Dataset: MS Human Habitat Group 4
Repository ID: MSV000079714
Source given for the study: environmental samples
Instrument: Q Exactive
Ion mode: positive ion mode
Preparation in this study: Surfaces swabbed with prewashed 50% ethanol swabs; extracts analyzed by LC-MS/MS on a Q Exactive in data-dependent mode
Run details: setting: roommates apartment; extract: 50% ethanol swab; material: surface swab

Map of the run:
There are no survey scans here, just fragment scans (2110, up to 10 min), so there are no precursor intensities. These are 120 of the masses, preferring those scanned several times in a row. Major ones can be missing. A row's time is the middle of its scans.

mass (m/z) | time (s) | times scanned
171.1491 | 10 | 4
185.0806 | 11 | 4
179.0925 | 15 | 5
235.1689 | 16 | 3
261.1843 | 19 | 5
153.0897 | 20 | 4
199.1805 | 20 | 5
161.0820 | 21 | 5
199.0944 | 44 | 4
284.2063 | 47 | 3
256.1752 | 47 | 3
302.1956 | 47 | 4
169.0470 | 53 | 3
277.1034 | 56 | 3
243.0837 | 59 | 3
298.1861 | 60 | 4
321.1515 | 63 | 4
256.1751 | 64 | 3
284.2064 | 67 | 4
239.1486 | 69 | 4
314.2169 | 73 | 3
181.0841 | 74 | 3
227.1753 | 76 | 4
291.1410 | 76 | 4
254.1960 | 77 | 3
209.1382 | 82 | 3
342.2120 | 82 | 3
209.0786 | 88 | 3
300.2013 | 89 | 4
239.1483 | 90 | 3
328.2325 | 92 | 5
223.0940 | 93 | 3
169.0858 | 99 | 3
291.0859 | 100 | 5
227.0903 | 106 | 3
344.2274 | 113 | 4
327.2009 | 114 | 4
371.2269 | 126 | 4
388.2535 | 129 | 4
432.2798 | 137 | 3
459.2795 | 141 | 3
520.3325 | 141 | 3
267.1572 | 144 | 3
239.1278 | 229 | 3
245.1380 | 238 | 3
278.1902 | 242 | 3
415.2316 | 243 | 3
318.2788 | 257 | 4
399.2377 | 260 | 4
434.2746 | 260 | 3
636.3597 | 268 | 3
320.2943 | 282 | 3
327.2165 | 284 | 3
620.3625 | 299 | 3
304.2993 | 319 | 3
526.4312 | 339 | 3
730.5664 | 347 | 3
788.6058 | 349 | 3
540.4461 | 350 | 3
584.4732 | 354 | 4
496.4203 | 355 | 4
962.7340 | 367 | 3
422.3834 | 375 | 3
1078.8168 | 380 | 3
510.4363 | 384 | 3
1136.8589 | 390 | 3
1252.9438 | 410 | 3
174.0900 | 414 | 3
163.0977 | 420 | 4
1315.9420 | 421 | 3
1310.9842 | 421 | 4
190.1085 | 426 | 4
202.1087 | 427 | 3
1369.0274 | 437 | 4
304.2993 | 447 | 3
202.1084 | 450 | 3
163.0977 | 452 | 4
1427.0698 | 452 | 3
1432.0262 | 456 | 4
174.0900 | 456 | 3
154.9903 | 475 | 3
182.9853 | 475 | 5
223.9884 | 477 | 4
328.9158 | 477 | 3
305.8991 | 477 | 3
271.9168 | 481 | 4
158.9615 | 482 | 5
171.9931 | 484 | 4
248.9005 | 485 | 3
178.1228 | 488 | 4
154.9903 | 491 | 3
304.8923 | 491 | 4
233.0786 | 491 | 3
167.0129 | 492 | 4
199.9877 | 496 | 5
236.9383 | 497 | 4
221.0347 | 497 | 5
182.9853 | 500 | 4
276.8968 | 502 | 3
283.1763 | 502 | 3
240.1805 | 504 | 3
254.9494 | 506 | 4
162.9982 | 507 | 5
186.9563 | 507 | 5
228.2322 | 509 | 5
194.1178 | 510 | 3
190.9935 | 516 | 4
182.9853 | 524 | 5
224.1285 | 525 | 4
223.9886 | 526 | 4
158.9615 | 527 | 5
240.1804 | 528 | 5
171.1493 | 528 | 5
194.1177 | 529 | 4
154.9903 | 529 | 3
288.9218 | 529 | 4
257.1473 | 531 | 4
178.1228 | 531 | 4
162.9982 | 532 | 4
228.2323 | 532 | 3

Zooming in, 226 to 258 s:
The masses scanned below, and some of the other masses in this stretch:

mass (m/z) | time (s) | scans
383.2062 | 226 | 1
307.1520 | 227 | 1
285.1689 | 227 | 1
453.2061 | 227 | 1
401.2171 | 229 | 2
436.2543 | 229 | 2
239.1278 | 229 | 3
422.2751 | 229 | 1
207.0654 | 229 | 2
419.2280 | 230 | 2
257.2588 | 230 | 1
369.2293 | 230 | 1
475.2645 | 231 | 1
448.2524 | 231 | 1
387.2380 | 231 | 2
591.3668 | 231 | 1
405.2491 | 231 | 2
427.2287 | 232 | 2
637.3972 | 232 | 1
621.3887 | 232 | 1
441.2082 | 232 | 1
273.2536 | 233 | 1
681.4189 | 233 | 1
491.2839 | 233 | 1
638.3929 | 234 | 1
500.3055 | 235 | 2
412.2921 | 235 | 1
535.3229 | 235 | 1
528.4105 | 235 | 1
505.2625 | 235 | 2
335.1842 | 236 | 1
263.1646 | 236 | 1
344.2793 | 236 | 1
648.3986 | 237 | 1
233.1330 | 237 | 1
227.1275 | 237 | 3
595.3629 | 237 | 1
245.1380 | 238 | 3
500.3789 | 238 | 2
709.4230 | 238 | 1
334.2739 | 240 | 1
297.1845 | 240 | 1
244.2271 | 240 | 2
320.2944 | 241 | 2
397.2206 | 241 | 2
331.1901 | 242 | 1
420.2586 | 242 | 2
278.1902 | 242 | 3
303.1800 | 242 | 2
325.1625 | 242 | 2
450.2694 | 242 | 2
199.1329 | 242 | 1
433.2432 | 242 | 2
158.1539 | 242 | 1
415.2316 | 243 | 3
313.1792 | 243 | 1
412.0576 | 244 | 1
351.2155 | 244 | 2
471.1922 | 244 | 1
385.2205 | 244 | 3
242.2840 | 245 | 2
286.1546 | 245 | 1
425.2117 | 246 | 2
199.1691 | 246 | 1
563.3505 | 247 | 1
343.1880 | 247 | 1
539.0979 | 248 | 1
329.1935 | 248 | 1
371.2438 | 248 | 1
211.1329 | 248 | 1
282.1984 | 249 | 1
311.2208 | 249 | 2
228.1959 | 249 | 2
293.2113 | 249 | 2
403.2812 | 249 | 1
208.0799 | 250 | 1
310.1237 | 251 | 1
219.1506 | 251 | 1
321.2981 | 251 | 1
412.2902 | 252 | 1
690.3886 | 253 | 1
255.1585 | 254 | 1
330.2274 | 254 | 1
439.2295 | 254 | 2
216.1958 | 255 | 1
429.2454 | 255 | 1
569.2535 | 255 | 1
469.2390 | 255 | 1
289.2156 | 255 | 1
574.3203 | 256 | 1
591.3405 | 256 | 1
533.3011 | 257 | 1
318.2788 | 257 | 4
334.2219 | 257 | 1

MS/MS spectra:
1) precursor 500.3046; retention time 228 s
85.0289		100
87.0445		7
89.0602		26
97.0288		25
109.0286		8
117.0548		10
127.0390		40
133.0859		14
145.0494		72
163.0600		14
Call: Ion C22H46NO11+, likely [M+NH4]+ of C22H42O11; structure open. Confidence 0.97. Likely class: Fatty Acyls.
Fragment ions:
m/z 85.0289 C4H5O2+
m/z 87.0445 C4H7O2+
m/z 89.0602 C4H9O2+
m/z 97.0288 C5H5O2+
m/z 109.0286 C6H5O2+
m/z 117.0548 C5H9O3+
m/z 127.0390 C6H7O3+
m/z 145.0494 C6H9O4+
m/z 163.0600 C6H11O5+
Possible structures for C22H42O11 [M+NH4]+ (probability):
decyl beta-maltopyranoside, CCCCCCCCCCOC1OC(CO)C(OC2OC(CO)C(O)C(O)C2O)C(O)C1O 0.09
CCCCCCCCCCOC1OC(CO)C(O)C(O)C1OC1OC(CO)C(O)C(O)C1O 0.07
none of these 0.84

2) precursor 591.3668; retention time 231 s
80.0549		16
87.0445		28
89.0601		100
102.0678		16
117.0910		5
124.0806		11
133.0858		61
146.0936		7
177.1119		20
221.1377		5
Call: By mass alone: 117.0910 C6H13O2+, 89.0601 C4H9O2+, 87.0445 C4H7O2+. Possible markers: 89.0601 (polyethylene glycol unit). No formula scored well. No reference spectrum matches.

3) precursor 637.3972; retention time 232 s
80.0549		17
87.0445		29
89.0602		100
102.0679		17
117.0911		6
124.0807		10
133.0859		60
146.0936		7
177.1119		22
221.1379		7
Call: By mass alone: 117.0911 C6H13O2+, 89.0602 C4H9O2+, 87.0445 C4H7O2+. Possible markers: 89.0602 (polyethylene glycol unit). No formula scored well. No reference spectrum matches.

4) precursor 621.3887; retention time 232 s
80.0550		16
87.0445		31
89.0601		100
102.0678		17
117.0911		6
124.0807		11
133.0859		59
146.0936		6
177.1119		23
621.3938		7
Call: By mass alone: 117.0911 C6H13O2+, 89.0601 C4H9O2+, 87.0445 C4H7O2+. Possible markers: 89.0601 (polyethylene glycol unit). No formula scored well. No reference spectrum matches.

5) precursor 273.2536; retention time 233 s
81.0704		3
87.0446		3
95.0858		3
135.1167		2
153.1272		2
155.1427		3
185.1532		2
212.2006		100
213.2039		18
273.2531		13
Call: The ion is C15H33N2O2+. Confidence 0.99.
Fragment ions:
m/z 212.2006 C13H26NO+ loss of C2H7NO
m/z 273.2531 C15H33N2O2+ (precursor)

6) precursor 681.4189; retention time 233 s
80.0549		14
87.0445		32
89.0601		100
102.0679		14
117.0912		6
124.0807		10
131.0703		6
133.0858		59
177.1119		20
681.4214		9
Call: By mass alone: 131.0703 C6H11O3+, 117.0912 C6H13O2+, 89.0601 C4H9O2+, 87.0445 C4H7O2+. Possible markers: 89.0601 (polyethylene glycol unit). Tentative formulas, best first: C37H61O11+ 0.46. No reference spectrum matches.

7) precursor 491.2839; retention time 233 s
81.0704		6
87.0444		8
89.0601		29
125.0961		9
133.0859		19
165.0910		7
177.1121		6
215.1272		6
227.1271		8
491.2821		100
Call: Ion C22H44NaO10+, likely [M+Na]+ of C22H44O10; structure open. Another ion of the same compound would help confirm this. Confidence 0.72.
Fragment ions:
m/z 81.0704 C6H9+
m/z 87.0444 C4H7O2+
m/z 89.0601 C4H9O2+
m/z 125.0961 C8H13O+
m/z 165.0910 C10H13O2+
m/z 215.1272 C11H19O4+
m/z 227.1271 C12H19O4+
m/z 491.2821 C22H44NaO10+ (precursor)

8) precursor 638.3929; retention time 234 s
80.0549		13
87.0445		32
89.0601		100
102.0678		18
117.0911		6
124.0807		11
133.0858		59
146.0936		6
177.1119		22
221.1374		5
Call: Ion formula probably C27H60NO15+. Confidence 0.71.
Fragment ions:
m/z 87.0445 C4H7O2+
m/z 89.0601 C4H9O2+
m/z 117.0911 C6H13O2+
Possible structures for C27H56O15 [M+NH4]+ (probability):
OCCOCCOCCOCCOCCOCCOCC(O)COCCOCCOCCOCCOCCOCCO (in silico) 0.11
COC(O)COCCOCCOCCOCCOCCOCCOCCOCCOCCOCCOCCOCCO 0.04
none of these 0.85

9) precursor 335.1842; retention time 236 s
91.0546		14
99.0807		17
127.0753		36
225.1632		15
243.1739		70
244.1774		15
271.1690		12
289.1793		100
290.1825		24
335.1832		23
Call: The ion is C19H27O5+. Confidence 1.00.
Fragment ions:
m/z 91.0546 C7H7+
m/z 99.0807 C6H11O+
m/z 127.0753 C7H11O2+
m/z 225.1632 C17H21+
m/z 243.1739 C17H23O+ loss of C2H4O4
m/z 271.1690 C18H23O2+ loss of CH2O2 + H2O
m/z 289.1793 C18H25O3+ loss of CH2O2
m/z 335.1832 C19H27O5+ (precursor)

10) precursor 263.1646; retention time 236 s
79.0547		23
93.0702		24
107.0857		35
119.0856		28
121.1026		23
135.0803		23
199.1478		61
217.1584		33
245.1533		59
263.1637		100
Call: The ion is C16H23O3+. Confidence 1.00.
Fragment ions:
m/z 79.0547 C6H7+
m/z 93.0702 C7H9+
m/z 107.0857 C8H11+
m/z 119.0856 C9H11+
m/z 135.0803 C9H11O+
m/z 199.1478 C15H19+ loss of CH2O2 + H2O
m/z 217.1584 C15H21O+ loss of CH2O2
m/z 245.1533 C16H21O2+ loss of H2O
m/z 263.1637 C16H23O3+ (precursor)

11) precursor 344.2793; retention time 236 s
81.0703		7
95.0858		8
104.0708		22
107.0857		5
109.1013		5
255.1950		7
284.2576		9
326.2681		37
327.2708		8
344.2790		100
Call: The ion is C19H38NO4+. Confidence 0.98.
Fragment ions:
m/z 81.0703 C6H9+
m/z 95.0858 C7H11+
m/z 104.0708 C4H10NO2+
m/z 107.0857 C8H11+
m/z 109.1013 C8H13+
m/z 255.1950 C15H27O3+ loss of C4H11NO
m/z 284.2576 C17H34NO2+ loss of C2H4O2
m/z 326.2681 C19H36NO3+ loss of H2O
m/z 344.2790 C19H38NO4+ (precursor)

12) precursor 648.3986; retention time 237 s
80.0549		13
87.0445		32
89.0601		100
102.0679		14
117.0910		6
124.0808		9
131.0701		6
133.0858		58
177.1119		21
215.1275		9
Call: By mass alone: 117.0910 C6H13O2+, 89.0601 C4H9O2+, 87.0445 C4H7O2+. Possible markers: 89.0601 (polyethylene glycol unit). No formula scored well. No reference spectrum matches.

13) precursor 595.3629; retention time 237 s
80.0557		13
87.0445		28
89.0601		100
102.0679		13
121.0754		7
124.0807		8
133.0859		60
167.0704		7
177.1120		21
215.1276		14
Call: By mass alone: 121.0754 C7H9N2+, 89.0601 C4H9O2+, 87.0445 C4H7O2+. Possible markers: 89.0601 (polyethylene glycol unit). No formula scored well. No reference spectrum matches.

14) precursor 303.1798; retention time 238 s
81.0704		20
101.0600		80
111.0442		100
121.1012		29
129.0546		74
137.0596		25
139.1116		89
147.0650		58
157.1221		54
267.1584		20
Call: The ion is C15H27O6+. Confidence 1.00.
Fragment ions:
m/z 81.0704 C6H9+
m/z 101.0600 C5H9O2+
m/z 111.0442 C6H7O2+
m/z 121.1012 C9H13+
m/z 129.0546 C6H9O3+
m/z 137.0596 C8H9O2+
m/z 139.1116 C9H15O+
m/z 147.0650 C6H11O4+
m/z 157.1221 C9H17O2+
m/z 267.1584 C15H23O4+ loss of 2 H2O

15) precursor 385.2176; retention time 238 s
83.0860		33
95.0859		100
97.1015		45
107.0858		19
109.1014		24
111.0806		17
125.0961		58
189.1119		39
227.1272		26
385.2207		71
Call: By mass alone: 125.0961 C8H13O+, 111.0806 C7H11O+, 109.1014 C8H13+, 107.0858 C8H11+, 97.1015 C7H13+, 95.0859 C7H11+, 83.0860 C6H11+. No formula scored well. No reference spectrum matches.

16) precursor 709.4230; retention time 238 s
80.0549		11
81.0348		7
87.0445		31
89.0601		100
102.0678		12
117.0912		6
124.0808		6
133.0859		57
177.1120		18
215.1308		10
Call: By mass alone: 117.0912 C6H13O2+, 89.0601 C4H9O2+, 87.0445 C4H7O2+. Possible markers: 89.0601 (polyethylene glycol unit). No formula scored well. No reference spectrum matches.

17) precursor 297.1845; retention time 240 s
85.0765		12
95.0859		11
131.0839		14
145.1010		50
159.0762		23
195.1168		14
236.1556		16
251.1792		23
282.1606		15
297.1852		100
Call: The ion is C20H25O2+. Confidence 1.00. Likely class: Prenol lipids.
Fragment ions:
m/z 95.0859 C7H11+
m/z 145.1010 C11H13+
m/z 195.1168 C15H15+
m/z 236.1556 C18H20+•
m/z 251.1792 C19H23+ loss of CH2O2
m/z 282.1606 C19H22O2+•
m/z 297.1852 C20H25O2+ (precursor)

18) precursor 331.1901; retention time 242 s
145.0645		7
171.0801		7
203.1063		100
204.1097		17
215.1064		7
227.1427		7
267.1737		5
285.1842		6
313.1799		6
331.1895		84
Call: [M+H]+ of C20H26O4; best candidate, uncertain: 15-Hydroxy-7-oxodehydroabietic acid, CC(C)(O)c1ccc2c(c1)C(=O)CC1C(C)(C(=O)O)CCCC21C. Confidence 0.61. Likely class: Prenol lipids.
Fragment ions:
m/z 145.0645 C10H9O+
m/z 171.0801 C12H11O+
m/z 203.1063 C13H15O2+
m/z 215.1064 C14H15O2+
m/z 227.1427 C16H19O+
m/z 267.1737 C19H23O+ loss of CH2O2 + H2O
m/z 285.1842 C19H25O2+ loss of CH2O2
m/z 313.1799 C20H25O3+ loss of H2O
m/z 331.1895 C20H27O4+ (precursor)
Possible structures for C20H26O4 [M+H]+ (probability):
15-Hydroxy-7-oxodehydroabietic acid, CC(C)(O)c1ccc2c(c1)C(=O)CC1C(C)(C(=O)O)CCCC21C 0.61
none of these 0.39

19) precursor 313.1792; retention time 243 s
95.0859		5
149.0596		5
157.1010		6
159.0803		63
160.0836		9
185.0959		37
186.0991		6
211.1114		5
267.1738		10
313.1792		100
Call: Appears at about the same time as scan 18, and together they fit one molecule, C20H26O4, as [M+H]+ there and [M+H-H2O]+ here. So this ion is probably C20H25O3+.
Fragment ions:
m/z 95.0859 C7H11+
m/z 149.0596 C9H9O2+
m/z 157.1010 C12H13+
m/z 159.0803 C11H11O+
m/z 185.0959 C13H13O+
m/z 211.1114 C15H15O+
m/z 267.1738 C19H23O+ loss of CH2O2
m/z 313.1792 C20H25O3+ (precursor)

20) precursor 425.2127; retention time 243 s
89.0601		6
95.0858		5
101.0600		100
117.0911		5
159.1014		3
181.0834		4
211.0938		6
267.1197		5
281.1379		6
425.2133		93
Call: Ion formula probably C20H34NaO8+. A better scan would help confirm this. Confidence 0.73.
Fragment ions:
m/z 89.0601 C4H9O2+
m/z 95.0858 C7H11+
m/z 101.0600 C5H9O2+
m/z 117.0911 C6H13O2+
m/z 181.0834 C8H14NaO3+
m/z 211.0938 C9H16NaO4+
m/z 267.1197 C12H20NaO5+
m/z 281.1379 C15H21O5+
m/z 425.2133 C20H34NaO8+ (precursor)
Possible structures for C20H34O8 [M+Na]+ (probability):
Botcinolide, CCCCC(O)C=CC(=O)OC1C(C)OC(=O)C(C)C(O)C(C)(O)C(O)C1C 0.14
none of these 0.86

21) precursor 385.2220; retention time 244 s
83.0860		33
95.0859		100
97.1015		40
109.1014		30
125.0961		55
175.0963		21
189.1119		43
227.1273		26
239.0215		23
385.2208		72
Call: Ion formula probably C20H33O7+. Another ion of the same compound would help confirm this. Confidence 0.84.
Fragment ions:
m/z 83.0860 C6H11+
m/z 95.0859 C7H11+
m/z 97.1015 C7H13+
m/z 109.1014 C8H13+
m/z 125.0961 C8H13O+
m/z 175.0963 C8H15O4+
m/z 189.1119 C9H17O4+
m/z 227.1273 C12H19O4+
m/z 385.2208 C20H33O7+ (precursor)

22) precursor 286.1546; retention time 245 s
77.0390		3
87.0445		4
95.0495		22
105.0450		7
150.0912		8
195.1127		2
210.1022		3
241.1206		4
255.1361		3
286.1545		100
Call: Ion C16H20N3O2+, likely [M+H]+ of C16H19N3O2; structure open. Confidence 0.84.
Fragment ions:
m/z 77.0390 C6H5+
m/z 87.0445 C4H7O2+
m/z 95.0495 C6H7O+
m/z 105.0450 C6H5N2+
m/z 150.0912 C9H12NO+
m/z 195.1127 C10H15N2O2+ loss of C6H5N
m/z 210.1022 C13H12N3+ loss of C3H8O2
m/z 241.1206 C14H15N3O+•
m/z 255.1361 C15H17N3O+•
m/z 286.1545 C16H20N3O2+ (precursor)

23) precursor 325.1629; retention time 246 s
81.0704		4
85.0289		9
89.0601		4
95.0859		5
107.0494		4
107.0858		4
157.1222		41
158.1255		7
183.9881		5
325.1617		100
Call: By mass alone: 107.0858 C8H11+, 107.0494 C7H7O+, 95.0859 C7H11+, 89.0601 C4H9O2+, 85.0289 C4H5O2+, 81.0704 C6H9+. Tentative formulas, best first: C17H25O6+ 0.19. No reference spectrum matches.

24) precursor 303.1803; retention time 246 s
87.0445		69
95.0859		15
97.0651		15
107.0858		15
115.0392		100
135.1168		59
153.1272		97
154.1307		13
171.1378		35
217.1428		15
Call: Ion C15H27O6+, likely [M+H]+ of C15H26O6; structure open. Confidence 0.80.
Fragment ions:
m/z 87.0445 C4H7O2+
m/z 95.0859 C7H11+
m/z 97.0651 C6H9O+
m/z 107.0858 C8H11+
m/z 115.0392 C5H7O3+
m/z 135.1168 C10H15+
m/z 153.1272 C10H17O+
m/z 171.1378 C10H19O2+
m/z 217.1428 C11H21O4+ loss of C4H6O2

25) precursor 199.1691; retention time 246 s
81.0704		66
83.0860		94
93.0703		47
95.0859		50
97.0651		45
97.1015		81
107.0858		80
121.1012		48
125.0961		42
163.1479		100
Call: The ion is C12H23O2+. Confidence 0.92.
Fragment ions:
m/z 81.0704 C6H9+
m/z 83.0860 C6H11+
m/z 93.0703 C7H9+
m/z 95.0859 C7H11+
m/z 97.0651 C6H9O+
m/z 97.1015 C7H13+
m/z 107.0858 C8H11+
m/z 121.1012 C9H13+
m/z 125.0961 C8H13O+ loss of C4H10O
m/z 163.1479 C12H19+ loss of 2 H2O

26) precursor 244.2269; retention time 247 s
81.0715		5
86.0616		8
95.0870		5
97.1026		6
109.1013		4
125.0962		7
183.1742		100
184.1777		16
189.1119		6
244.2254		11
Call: The ion is C14H30NO2+. Confidence 0.99.
Fragment ions:
m/z 109.1013 C8H13+
m/z 125.0962 C8H13O+
m/z 183.1742 C12H23O+ loss of C2H7NO
m/z 244.2254 C14H30NO2+ (precursor)

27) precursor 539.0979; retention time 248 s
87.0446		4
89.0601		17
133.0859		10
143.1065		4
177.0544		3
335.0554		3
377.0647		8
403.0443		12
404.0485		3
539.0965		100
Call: By mass alone: 89.0601 C4H9O2+, 87.0446 C4H7O2+. Possible markers: 89.0601 (polyethylene glycol unit). Tentative formulas, best first: C30H19O10+ 0.16. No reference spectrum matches.

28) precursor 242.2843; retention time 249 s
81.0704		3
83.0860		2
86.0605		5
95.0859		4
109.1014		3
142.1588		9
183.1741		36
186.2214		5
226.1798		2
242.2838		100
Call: The ion is C16H36N+.

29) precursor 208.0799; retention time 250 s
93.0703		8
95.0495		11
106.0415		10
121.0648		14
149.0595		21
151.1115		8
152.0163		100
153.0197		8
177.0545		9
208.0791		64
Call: Ion C11H14NOS+, likely [M+H]+ of C11H13NOS; structure open. Confidence 0.82.
Fragment ions:
m/z 93.0703 C7H9+
m/z 95.0495 C6H7O+
m/z 121.0648 C8H9O+ loss of C3H5NS
m/z 152.0163 C7H6NOS+ loss of C4H8
m/z 208.0791 C11H14NOS+ (precursor)

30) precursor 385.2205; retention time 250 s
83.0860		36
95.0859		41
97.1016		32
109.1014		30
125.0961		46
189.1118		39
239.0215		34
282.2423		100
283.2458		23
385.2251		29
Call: Ion formula probably C20H33O7+. Another ion of the same compound would help confirm this. Confidence 0.69.
Fragment ions:
m/z 83.0860 C6H11+
m/z 95.0859 C7H11+
m/z 97.1016 C7H13+
m/z 109.1014 C8H13+
m/z 125.0961 C8H13O+
m/z 189.1118 C9H17O4+
m/z 385.2251 C20H33O7+ (precursor)

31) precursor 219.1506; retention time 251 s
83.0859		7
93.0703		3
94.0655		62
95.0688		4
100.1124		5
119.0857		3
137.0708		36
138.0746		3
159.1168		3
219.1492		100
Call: Ion C13H19N2O+, likely [M+H]+ of C13H18N2O; structure open. Confidence 0.86.
Fragment ions:
m/z 83.0859 C6H11+
m/z 93.0703 C7H9+
m/z 94.0655 C6H8N+
m/z 100.1124 C6H14N+
m/z 119.0857 C9H11+
m/z 137.0708 C7H9N2O+ loss of C6H10
m/z 159.1168 C12H15+ loss of CH4N2O
m/z 219.1492 C13H19N2O+ (precursor)
Possible structures for C13H18N2O [M+H]+ (probability):
1-cyclohexyl-3-phenylurea, O=C(Nc1ccccc1)NC1CCCCC1 0.16
none of these 0.84

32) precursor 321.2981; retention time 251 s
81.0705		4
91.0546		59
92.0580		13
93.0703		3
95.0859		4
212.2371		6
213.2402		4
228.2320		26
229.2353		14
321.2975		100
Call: Ion C21H38NO+, likely [M]+ of C21H38NO; structure open. Confidence 0.76. Likely class: Benzene and substituted derivatives. The selected precursor is its M+1 isotope peak.

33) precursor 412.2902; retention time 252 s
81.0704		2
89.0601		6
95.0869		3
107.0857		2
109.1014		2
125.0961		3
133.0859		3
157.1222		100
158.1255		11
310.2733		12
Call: Ion C19H42NO8+, likely [M+NH4]+ of C19H38O8; structure open. Confidence 0.97.
Fragment ions:
m/z 89.0601 C4H9O2+
m/z 157.1222 C9H17O2+
Possible structures for C19H38O8 [M+NH4]+ (probability):
CCCCCCC(=O)OCCOCCOCCOCCOCCOCCO 0.35
none of these 0.65

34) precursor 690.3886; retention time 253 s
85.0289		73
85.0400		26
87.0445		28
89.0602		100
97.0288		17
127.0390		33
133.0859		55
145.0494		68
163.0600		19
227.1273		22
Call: Tentatively CCCCCCCCCCCCOC1OC(CO)C(OC2OC(CO)C(OC3OC(CO)C(O)C(O)C3O)C(O)C2O)C(O)C1O or a related isomer (C30H56O16, [M+NH4]+). Confidence 0.52.
Fragment ions:
m/z 85.0289 C4H5O2+
m/z 87.0445 C4H7O2+
m/z 89.0602 C4H9O2+
m/z 97.0288 C5H5O2+
m/z 127.0390 C6H7O3+
m/z 145.0494 C6H9O4+
m/z 163.0600 C6H11O5+
m/z 227.1273 C12H19O4+
Possible structures for C30H56O16 [M+NH4]+ (probability):
CCCCCCCCCCCCOC1OC(CO)C(OC2OC(CO)C(OC3OC(CO)C(O)C(O)C3O)C(O)C2O)C(O)C1O 0.19
CCCCCCCCCCCCOC1OC(CO)C(O)C(OC2OC(CO)C(O)C(OC3OC(CO)C(O)C(O)C3O)C2O)C1O 0.06
none of these 0.75

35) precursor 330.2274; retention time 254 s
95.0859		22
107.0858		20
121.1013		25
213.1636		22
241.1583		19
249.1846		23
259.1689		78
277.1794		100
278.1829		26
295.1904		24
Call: Ion C17H32NO5+, likely [M+NH4]+ of C17H28O5; structure open. Confidence 0.88.
Fragment ions:
m/z 95.0859 C7H11+
m/z 107.0858 C8H11+
m/z 121.1013 C9H13+
m/z 213.1636 C16H21+
m/z 241.1583 C17H21O+
m/z 249.1846 C16H25O2+
m/z 259.1689 C17H23O2+
m/z 277.1794 C17H25O3+ loss of 2 H2O + NH3
m/z 295.1904 C17H27O4+ loss of H2O + NH3

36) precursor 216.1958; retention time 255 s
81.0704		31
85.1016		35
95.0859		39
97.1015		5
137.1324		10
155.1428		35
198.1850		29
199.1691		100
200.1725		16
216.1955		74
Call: Ion C12H26NO2+, likely [M+H]+ of C12H25NO2; structure open. Confidence 0.99. Likely class: Organonitrogen compounds.
Fragment ions:
m/z 81.0704 C6H9+
m/z 85.1016 C6H13+
m/z 95.0859 C7H11+
m/z 97.1015 C7H13+
m/z 137.1324 C10H17+
m/z 155.1428 C10H19O+ loss of C2H7NO
m/z 198.1850 C12H24NO+ loss of H2O
m/z 199.1691 C12H23O2+ loss of NH3
m/z 216.1955 C12H26NO2+ (precursor)
Possible structures for C12H25NO2 [M+H]+ (probability):
NAE 10:0, CCCCCCCCCC(=O)NCCO 0.46
2-aminoethyl decanoate, CCCCCCCCCC(=O)OCCN 0.06
none of these 0.48

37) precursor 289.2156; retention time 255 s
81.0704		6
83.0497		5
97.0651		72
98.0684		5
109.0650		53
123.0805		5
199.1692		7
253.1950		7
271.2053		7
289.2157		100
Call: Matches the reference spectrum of Testosterone. Formula C19H28O2, ion [M+H]+, structure CC12CCC(=O)C=C1CCC1C2CCC2(C)C(O)CCC12.
Fragment ions:
m/z 81.0704 C6H9+
m/z 83.0497 C5H7O+
m/z 97.0651 C6H9O+
m/z 109.0650 C7H9O+
m/z 123.0805 C8H11O+
m/z 253.1950 C19H25+ loss of 2 H2O
m/z 271.2053 C19H27O+ loss of H2O
m/z 289.2157 C19H29O2+ (precursor)

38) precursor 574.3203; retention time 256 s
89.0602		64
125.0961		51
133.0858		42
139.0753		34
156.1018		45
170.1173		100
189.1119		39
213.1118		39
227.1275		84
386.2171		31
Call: Ion C28H48NO11+, likely [M+H]+ of C28H47NO11; structure open. A better scan would help confirm this. Confidence 0.84.
Fragment ions:
m/z 89.0602 C4H9O2+
m/z 125.0961 C8H13O+
m/z 139.0753 C8H11O2+
m/z 156.1018 C8H14NO2+
m/z 170.1173 C9H16NO2+
m/z 189.1119 C9H17O4+
m/z 213.1118 C11H17O4+
m/z 227.1275 C12H19O4+
m/z 386.2171 C19H32NO7+

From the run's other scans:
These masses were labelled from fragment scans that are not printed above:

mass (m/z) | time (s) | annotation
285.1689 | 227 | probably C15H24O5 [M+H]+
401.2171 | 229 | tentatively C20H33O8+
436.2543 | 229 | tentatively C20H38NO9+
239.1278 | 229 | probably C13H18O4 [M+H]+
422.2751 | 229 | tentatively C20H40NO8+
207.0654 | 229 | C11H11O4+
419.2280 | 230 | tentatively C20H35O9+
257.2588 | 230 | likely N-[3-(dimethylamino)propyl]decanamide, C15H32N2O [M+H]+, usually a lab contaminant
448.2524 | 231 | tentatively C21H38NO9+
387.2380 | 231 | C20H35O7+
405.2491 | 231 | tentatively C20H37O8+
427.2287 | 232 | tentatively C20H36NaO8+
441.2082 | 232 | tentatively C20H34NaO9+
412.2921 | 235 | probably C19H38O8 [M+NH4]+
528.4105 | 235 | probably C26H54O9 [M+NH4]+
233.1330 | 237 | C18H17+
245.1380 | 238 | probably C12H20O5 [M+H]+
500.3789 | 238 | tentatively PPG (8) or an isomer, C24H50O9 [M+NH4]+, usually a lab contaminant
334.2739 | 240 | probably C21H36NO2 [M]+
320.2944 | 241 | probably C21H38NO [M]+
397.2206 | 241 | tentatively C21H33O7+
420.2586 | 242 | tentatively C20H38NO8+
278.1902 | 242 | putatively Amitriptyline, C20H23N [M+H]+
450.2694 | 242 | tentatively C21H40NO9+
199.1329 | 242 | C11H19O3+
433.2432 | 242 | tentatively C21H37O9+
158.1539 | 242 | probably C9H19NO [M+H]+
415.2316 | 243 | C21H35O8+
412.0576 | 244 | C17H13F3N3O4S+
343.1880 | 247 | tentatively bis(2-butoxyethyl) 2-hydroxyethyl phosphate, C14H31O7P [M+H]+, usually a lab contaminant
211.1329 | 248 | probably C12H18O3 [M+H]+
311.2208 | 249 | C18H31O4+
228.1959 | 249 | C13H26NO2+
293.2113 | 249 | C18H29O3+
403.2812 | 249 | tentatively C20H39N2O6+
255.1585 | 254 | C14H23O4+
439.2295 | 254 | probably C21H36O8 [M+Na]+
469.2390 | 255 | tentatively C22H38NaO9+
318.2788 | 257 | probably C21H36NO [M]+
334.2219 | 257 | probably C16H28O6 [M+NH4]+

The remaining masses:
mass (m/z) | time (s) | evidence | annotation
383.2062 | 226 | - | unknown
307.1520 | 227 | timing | probably [M+Na]+ of the molecule that gives 285.1689 (C15H24O5)
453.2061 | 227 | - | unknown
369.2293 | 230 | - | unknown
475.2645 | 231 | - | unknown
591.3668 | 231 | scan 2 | unknown
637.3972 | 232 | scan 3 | unknown
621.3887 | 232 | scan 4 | unknown
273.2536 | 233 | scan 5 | C15H33N2O2+
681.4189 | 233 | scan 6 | unknown
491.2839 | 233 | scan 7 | probably C22H44O10 [M+Na]+
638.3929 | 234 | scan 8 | tentatively C27H60NO15+
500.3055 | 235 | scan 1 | probably C22H42O11 [M+NH4]+
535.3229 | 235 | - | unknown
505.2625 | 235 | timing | probably [M+Na]+ of the molecule that gives 500.3055 (C22H42O11)
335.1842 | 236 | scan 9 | C19H27O5+
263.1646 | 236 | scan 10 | C16H23O3+
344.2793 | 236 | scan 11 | C19H38NO4+
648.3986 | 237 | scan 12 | unknown
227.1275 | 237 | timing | probably [M+H-H2O]+ of the molecule that gives 245.1380 (C12H20O5)
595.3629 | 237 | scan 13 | unknown
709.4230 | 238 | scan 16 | unknown
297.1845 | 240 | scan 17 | C20H25O2+
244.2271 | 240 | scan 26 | C14H30NO2+
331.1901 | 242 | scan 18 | tentatively 15-Hydroxy-7-oxodehydroabietic acid, C20H26O4 [M+H]+
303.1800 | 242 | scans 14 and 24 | probably C15H26O6 [M+H]+
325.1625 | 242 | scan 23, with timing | probably [M+Na]+ of the molecule that gives 303.1800 (C15H26O6)
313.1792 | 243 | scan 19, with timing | probably [M+H-H2O]+ of the molecule that gives 331.1901 (tentatively 15-Hydroxy-7-oxodehydroabietic acid)
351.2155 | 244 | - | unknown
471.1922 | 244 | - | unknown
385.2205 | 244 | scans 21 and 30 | tentatively C20H33O7+
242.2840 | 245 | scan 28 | probably C16H36N+
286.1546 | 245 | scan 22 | probably C16H19N3O2 [M+H]+
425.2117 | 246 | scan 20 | tentatively C20H34NaO8+
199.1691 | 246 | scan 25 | C12H23O2+
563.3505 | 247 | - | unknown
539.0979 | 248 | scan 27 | unknown
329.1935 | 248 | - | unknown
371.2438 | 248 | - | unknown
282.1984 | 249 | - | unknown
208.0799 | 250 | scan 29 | probably C11H13NOS [M+H]+
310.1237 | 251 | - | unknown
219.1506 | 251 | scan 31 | probably C13H18N2O [M+H]+
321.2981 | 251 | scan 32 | perhaps an isotope peak of C21H38NO+
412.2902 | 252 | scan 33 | probably C19H38O8 [M+NH4]+
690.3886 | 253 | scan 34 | tentatively CCCCCCCCCCCCOC1OC(CO)C(OC2OC(CO)C(OC3OC(CO)C(O)C(O)C3O)C(O)C2O)C(O)C1O or an isomer, C30H56O16 [M+NH4]+, usually a lab contaminant
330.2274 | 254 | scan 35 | probably C17H28O5 [M+NH4]+
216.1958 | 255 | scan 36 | probably C12H25NO2 [M+H]+
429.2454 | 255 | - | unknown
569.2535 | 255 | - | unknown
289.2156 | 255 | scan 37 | putatively Testosterone, C19H28O2 [M+H]+
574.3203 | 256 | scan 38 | probably C28H47NO11 [M+H]+
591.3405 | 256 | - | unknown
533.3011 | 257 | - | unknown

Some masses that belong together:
- At 227 s, 2 masses probably come from one molecule, C15H24O5: 285.1689 [M+H]+ and 307.1520 [M+Na]+.
- At 235 s, 2 masses probably come from one molecule, C22H42O11: 500.3055 [M+NH4]+ and 505.2625 [M+Na]+.
- At 238 s, 2 masses probably come from one molecule, C12H20O5: 245.1380 [M+H]+ and 227.1275 [M+H-H2O]+.
- At 242 s, 2 masses probably come from one molecule, tentatively 15-Hydroxy-7-oxodehydroabietic acid (C20H26O4): 331.1901 [M+H]+ and 313.1792 [M+H-H2O]+.
- At 242 s, 2 masses probably come from one molecule, C15H26O6: 303.1800 [M+H]+ and 325.1625 [M+Na]+.